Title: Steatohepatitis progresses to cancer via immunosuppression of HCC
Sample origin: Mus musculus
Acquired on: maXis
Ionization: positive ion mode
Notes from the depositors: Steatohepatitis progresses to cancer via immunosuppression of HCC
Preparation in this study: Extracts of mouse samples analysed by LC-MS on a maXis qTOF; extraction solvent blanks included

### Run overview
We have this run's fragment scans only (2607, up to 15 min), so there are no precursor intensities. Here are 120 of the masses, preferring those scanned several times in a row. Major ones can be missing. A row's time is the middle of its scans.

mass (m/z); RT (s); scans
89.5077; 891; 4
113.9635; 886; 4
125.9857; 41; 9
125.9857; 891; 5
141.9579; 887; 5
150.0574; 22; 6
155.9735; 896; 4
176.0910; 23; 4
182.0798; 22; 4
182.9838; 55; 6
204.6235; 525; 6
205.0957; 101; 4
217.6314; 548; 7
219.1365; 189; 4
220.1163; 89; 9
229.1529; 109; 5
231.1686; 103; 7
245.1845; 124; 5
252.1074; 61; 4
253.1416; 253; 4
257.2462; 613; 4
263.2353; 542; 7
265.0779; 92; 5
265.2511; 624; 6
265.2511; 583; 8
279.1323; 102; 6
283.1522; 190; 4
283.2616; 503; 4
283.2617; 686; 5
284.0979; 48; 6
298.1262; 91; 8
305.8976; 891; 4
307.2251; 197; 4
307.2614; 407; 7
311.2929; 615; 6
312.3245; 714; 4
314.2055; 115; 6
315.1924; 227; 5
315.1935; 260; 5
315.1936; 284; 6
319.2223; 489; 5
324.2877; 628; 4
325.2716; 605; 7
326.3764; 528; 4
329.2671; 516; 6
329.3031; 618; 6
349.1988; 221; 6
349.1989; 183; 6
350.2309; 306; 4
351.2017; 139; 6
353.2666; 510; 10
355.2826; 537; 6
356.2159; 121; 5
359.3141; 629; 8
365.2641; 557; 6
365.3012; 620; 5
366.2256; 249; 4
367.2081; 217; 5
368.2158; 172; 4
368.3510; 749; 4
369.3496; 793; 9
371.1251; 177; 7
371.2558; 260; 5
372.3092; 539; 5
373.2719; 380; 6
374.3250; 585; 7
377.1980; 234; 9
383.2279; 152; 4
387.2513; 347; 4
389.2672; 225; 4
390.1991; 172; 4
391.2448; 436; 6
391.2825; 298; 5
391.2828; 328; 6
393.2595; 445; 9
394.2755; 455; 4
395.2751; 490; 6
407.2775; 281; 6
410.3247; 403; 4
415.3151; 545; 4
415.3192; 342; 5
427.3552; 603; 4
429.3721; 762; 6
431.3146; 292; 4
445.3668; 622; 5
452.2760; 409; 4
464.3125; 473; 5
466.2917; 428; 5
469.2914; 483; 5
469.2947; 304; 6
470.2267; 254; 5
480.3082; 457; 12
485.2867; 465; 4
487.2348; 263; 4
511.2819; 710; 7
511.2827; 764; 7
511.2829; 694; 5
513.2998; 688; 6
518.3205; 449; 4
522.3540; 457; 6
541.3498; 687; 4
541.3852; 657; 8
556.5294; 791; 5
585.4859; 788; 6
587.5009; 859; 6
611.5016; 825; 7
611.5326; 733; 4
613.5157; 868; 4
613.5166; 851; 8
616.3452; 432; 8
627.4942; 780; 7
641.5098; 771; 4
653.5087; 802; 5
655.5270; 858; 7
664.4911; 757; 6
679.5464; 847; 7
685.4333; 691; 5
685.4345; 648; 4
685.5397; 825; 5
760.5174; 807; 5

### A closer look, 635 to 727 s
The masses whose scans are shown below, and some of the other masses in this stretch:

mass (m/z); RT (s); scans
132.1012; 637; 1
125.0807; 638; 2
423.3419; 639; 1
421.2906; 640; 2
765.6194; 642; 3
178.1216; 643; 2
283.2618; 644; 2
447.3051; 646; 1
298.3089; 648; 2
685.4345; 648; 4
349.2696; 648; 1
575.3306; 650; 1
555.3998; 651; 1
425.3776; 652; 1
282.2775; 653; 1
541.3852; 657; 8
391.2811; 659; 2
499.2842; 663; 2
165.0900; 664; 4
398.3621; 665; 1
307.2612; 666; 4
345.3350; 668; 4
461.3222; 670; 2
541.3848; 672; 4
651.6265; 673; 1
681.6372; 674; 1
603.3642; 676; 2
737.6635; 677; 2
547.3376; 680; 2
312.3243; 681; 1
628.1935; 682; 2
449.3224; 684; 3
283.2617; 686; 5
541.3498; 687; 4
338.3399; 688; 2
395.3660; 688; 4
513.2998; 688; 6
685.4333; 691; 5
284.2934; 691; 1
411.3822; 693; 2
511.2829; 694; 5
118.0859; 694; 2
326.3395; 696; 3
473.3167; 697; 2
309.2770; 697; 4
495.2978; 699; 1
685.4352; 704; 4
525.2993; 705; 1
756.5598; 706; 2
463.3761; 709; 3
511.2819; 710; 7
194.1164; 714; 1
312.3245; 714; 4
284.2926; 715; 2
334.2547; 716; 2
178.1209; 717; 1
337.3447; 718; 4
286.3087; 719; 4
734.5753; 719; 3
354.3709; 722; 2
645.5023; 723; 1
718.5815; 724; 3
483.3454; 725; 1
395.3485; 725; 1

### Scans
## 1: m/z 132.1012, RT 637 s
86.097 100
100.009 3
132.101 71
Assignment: C6H14NO2+; most likely C6H13NO2 as [M+H]+. No structure assigned. Class: Carboxylic acids and derivatives. A better scan would help confirm this.
Peak assignments:
  132.101 C6H14NO2+ precursor
  86.097 C5H12N+ (CH2O2 lost)
Ranked candidates for C6H13NO2 [M+H]+:
  Leucine, CC(C)CC(N)C(=O)O 0.45
  Isoleucine, CCC(C)C(N)C(=O)O 0.07
  other 0.48

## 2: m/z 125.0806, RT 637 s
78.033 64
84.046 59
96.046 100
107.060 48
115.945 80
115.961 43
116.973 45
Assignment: Best ion formula, uncertain: C5H9N4+. A better scan would help confirm this.

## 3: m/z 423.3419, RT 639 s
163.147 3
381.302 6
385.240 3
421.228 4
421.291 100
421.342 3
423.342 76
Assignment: The ion is C24H48NaO4+. Another ion of the same compound would help confirm this. Much of the strong signal is not assigned to this ion.

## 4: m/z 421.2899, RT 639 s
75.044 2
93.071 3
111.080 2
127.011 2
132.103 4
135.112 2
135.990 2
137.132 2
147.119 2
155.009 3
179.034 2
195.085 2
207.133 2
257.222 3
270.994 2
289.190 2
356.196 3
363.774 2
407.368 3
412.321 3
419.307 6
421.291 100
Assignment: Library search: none. No confident formula. Low-mass fragments fit 93.071 C7H9+, 75.044 C3H7O2+.

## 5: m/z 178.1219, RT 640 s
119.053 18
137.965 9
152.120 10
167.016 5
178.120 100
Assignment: The ion is C11H16NO+. A better scan would help confirm this.

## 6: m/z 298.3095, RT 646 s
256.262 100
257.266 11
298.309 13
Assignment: C19H40NO+; most likely C19H39NO as [M+H]+. No structure assigned.
Peak assignments:
  298.309 C19H40NO+ precursor
  256.262 C16H34NO+ (C3H6 lost)

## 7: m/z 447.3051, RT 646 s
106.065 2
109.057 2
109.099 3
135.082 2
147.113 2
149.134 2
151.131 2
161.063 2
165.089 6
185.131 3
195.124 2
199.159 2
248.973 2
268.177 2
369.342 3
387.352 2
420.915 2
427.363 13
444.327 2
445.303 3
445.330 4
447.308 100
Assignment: Best ion formula, uncertain: C27H43O5+. A better scan would help confirm this.

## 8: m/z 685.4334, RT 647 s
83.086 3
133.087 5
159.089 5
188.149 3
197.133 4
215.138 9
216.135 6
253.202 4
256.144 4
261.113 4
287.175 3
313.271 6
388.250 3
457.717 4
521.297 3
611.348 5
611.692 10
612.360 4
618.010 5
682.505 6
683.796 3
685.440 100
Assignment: The ion is C42H63NaO4P+. Another ion of the same compound would help confirm this.

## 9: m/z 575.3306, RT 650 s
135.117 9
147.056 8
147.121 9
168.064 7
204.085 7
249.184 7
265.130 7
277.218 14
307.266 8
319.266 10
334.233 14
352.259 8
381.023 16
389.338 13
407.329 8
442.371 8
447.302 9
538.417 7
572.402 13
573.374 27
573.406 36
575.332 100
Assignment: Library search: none. No confident formula. Low-mass fragments fit 135.117 C10H15+.

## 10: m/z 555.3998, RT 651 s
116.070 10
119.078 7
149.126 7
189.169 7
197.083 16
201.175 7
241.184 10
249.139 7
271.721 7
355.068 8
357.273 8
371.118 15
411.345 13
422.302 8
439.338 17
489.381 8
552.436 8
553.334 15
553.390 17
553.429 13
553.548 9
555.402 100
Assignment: Best ion formula, uncertain: C35H55O5+. A better scan would help confirm this.

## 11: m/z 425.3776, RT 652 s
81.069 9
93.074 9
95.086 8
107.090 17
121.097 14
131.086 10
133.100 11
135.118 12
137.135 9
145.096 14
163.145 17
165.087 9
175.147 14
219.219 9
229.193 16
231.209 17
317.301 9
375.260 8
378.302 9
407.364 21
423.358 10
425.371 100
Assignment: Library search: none. No confident formula. Low-mass fragments fit 135.118 C10H15+, 131.086 C10H11+, 95.086 C7H11+.

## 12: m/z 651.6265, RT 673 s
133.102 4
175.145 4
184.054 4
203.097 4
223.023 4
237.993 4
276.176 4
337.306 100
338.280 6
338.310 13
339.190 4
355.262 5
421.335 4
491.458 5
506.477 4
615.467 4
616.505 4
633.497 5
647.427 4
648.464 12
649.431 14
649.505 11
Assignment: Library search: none. Tentative formulas, best first: C42H83O4+, score 0.10.

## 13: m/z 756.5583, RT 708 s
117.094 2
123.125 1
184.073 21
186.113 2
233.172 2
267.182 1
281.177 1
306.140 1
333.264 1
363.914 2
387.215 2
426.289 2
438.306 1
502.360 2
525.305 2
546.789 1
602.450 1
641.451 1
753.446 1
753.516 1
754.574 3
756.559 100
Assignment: C42H79NO8P+; most likely C42H78NO8P as [M+H]+. No structure assigned. A better scan would help confirm this.
Peak assignments:
  756.559 C42H79NO8P+ precursor
  641.451 C36H66O7P+
  602.450 C33H65NO6P+
  502.360 C27H53NO5P+
  333.264 C18H37O5+
  233.172 C12H25O4+
  186.113 C9H16NO3+

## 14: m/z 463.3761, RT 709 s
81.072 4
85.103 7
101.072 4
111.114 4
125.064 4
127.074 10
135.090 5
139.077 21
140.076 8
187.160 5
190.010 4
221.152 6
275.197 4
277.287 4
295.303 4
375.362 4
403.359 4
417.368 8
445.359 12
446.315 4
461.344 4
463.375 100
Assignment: The ion is C29H51O4+. A better scan would help confirm this.

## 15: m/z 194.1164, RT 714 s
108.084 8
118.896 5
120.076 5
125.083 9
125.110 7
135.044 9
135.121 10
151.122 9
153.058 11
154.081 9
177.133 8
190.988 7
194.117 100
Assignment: The ion is C11H16NO2+. A better scan would help confirm this.

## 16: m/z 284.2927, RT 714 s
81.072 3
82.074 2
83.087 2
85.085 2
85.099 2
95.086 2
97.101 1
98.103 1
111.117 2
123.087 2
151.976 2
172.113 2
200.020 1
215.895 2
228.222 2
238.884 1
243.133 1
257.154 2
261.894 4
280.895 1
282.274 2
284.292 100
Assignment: Best ion formula, uncertain: C18H38NO+.

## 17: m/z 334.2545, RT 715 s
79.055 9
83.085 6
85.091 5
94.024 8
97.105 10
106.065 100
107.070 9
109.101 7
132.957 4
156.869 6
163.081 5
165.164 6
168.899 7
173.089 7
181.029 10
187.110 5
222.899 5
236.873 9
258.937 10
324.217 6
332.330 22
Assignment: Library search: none. Tentative formulas, best first: C17H36NO5+, score 0.16; C21H36NS+, score 0.14; C24H32N+, score 0.13. Low-mass fragments fit 165.164 C12H21+, 109.101 C8H13+, 106.065 C7H8N+, 83.085 C6H11+, 79.055 C6H7+.

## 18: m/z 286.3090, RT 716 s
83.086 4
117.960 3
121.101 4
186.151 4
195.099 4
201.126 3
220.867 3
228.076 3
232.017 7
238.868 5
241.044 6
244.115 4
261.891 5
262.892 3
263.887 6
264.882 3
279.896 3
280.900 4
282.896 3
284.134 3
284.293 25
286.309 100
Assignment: The ion is C18H40NO+. A better scan would help confirm this.

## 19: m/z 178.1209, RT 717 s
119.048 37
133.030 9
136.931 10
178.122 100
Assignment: Best ion formula, uncertain: C11H16NO+.
Peak assignments:
  178.122 C11H16NO+ precursor
  119.048 C8H7O+ (C3H9N lost)

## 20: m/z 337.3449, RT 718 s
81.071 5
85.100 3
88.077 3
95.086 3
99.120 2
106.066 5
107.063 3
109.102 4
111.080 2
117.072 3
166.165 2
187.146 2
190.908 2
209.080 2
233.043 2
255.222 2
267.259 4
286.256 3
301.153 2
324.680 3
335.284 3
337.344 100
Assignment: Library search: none. No confident formula. Low-mass fragments fit 109.102 C8H13+, 106.066 C7H8N+, 95.086 C7H11+, 88.077 C4H10NO+, 85.100 C6H13+, 81.071 C6H9+.

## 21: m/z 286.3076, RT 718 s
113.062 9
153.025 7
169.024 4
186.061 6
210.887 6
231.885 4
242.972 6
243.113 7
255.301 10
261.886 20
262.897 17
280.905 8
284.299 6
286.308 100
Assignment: Best ion formula, uncertain: C18H40NO+. A better scan would help confirm this.

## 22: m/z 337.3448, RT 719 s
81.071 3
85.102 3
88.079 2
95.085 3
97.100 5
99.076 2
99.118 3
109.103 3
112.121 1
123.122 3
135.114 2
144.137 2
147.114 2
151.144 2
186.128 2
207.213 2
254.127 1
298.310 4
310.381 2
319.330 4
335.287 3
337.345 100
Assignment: Best ion formula, uncertain: C23H45O+.

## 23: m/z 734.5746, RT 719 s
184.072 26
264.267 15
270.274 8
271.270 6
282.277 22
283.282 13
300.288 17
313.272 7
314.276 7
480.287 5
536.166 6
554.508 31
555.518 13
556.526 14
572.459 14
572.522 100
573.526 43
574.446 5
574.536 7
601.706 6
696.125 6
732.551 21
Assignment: C40H80NO10+; most likely C40H79NO10 as [M+H]+. No structure assigned.
Peak assignments:
  574.536 C34H72NO5+
  572.522 C34H70NO5+
  556.526 C34H70NO4+
  554.508 C34H68NO4+
  313.272 C19H37O3+
  300.288 C18H38NO2+
  282.277 C18H36NO+
  264.267 C18H34N+

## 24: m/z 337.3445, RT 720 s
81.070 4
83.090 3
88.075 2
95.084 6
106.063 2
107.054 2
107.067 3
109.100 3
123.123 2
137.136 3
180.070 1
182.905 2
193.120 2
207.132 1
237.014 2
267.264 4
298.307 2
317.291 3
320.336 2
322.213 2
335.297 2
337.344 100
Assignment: Best ion formula, uncertain: C23H45O+. Another ion of the same compound would help confirm this.

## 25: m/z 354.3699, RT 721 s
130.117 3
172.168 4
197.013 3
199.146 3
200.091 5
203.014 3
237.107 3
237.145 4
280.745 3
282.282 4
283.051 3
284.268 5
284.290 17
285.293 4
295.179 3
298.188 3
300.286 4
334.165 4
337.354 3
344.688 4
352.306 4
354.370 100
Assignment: The ion is C23H48NO+. A better scan would help confirm this.

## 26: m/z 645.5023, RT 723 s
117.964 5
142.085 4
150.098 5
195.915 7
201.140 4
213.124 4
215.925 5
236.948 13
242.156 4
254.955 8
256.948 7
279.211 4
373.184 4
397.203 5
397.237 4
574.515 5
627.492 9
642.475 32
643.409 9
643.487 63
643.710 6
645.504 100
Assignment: Best ion formula, uncertain: C40H69O6+. A better scan would help confirm this.

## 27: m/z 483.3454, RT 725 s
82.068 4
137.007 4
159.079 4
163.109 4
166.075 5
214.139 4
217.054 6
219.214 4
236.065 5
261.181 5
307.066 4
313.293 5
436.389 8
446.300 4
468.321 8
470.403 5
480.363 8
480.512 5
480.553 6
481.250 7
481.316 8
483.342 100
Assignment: Best ion formula, uncertain: C31H47O4+. A better scan would help confirm this.

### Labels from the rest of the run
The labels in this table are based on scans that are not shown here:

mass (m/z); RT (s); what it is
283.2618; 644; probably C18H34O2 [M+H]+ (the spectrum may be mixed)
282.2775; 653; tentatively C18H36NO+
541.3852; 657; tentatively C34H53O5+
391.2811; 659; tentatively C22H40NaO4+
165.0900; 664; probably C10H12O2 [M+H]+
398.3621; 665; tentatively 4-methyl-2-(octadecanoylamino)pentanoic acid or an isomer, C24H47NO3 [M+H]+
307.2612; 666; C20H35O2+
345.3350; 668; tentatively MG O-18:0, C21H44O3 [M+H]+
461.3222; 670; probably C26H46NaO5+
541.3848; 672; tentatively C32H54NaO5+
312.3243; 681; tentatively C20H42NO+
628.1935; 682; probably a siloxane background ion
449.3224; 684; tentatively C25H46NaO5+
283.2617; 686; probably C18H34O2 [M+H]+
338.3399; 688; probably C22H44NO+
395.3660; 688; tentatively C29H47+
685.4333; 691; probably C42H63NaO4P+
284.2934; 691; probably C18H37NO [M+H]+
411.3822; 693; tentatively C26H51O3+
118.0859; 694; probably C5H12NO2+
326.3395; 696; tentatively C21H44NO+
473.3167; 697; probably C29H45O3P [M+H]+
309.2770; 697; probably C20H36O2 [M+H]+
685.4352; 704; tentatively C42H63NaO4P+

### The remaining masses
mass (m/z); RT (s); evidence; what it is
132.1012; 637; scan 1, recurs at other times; probably C6H13NO2 [M+H]+ (perhaps background, or a peak's tail)
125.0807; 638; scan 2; tentatively C5H9N4+
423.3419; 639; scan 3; probably C24H48NaO4+ (the spectrum may be mixed)
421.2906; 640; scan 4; unknown
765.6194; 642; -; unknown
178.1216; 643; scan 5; probably C11H16NO+
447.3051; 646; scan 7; tentatively C27H43O5+
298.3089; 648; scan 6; probably C19H39NO [M+H]+
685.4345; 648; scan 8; probably C42H63NaO4P+
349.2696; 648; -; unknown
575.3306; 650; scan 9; unknown
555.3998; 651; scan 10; tentatively C35H55O5+
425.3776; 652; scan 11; unknown
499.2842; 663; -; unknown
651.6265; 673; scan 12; unknown
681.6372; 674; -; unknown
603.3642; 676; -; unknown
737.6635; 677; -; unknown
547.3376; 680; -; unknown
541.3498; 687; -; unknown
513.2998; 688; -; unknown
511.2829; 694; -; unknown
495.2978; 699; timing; probably [M+Na]+ of the molecule that gives 473.3167 (C29H45O3P)
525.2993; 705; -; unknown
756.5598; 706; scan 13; probably C42H78NO8P [M+H]+
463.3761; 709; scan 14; probably C29H51O4+
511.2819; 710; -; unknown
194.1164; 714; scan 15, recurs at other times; probably C11H16NO2+ (perhaps background, or a peak's tail)
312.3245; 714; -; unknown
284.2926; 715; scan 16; tentatively C18H38NO+
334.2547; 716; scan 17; unknown
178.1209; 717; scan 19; tentatively C11H16NO+
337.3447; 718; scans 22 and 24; tentatively C23H45O+
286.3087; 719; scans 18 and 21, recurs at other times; probably C18H40NO+ (perhaps background, or a peak's tail)
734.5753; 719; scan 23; probably C40H79NO10 [M+H]+
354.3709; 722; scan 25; probably C23H48NO+
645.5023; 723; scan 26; tentatively C40H69O6+
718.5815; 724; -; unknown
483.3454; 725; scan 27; tentatively C31H47O4+
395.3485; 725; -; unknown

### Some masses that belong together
- At 697 s, 2 masses probably come from one molecule, C29H45O3P: 473.3167 [M+H]+ and 495.2978 [M+Na]+.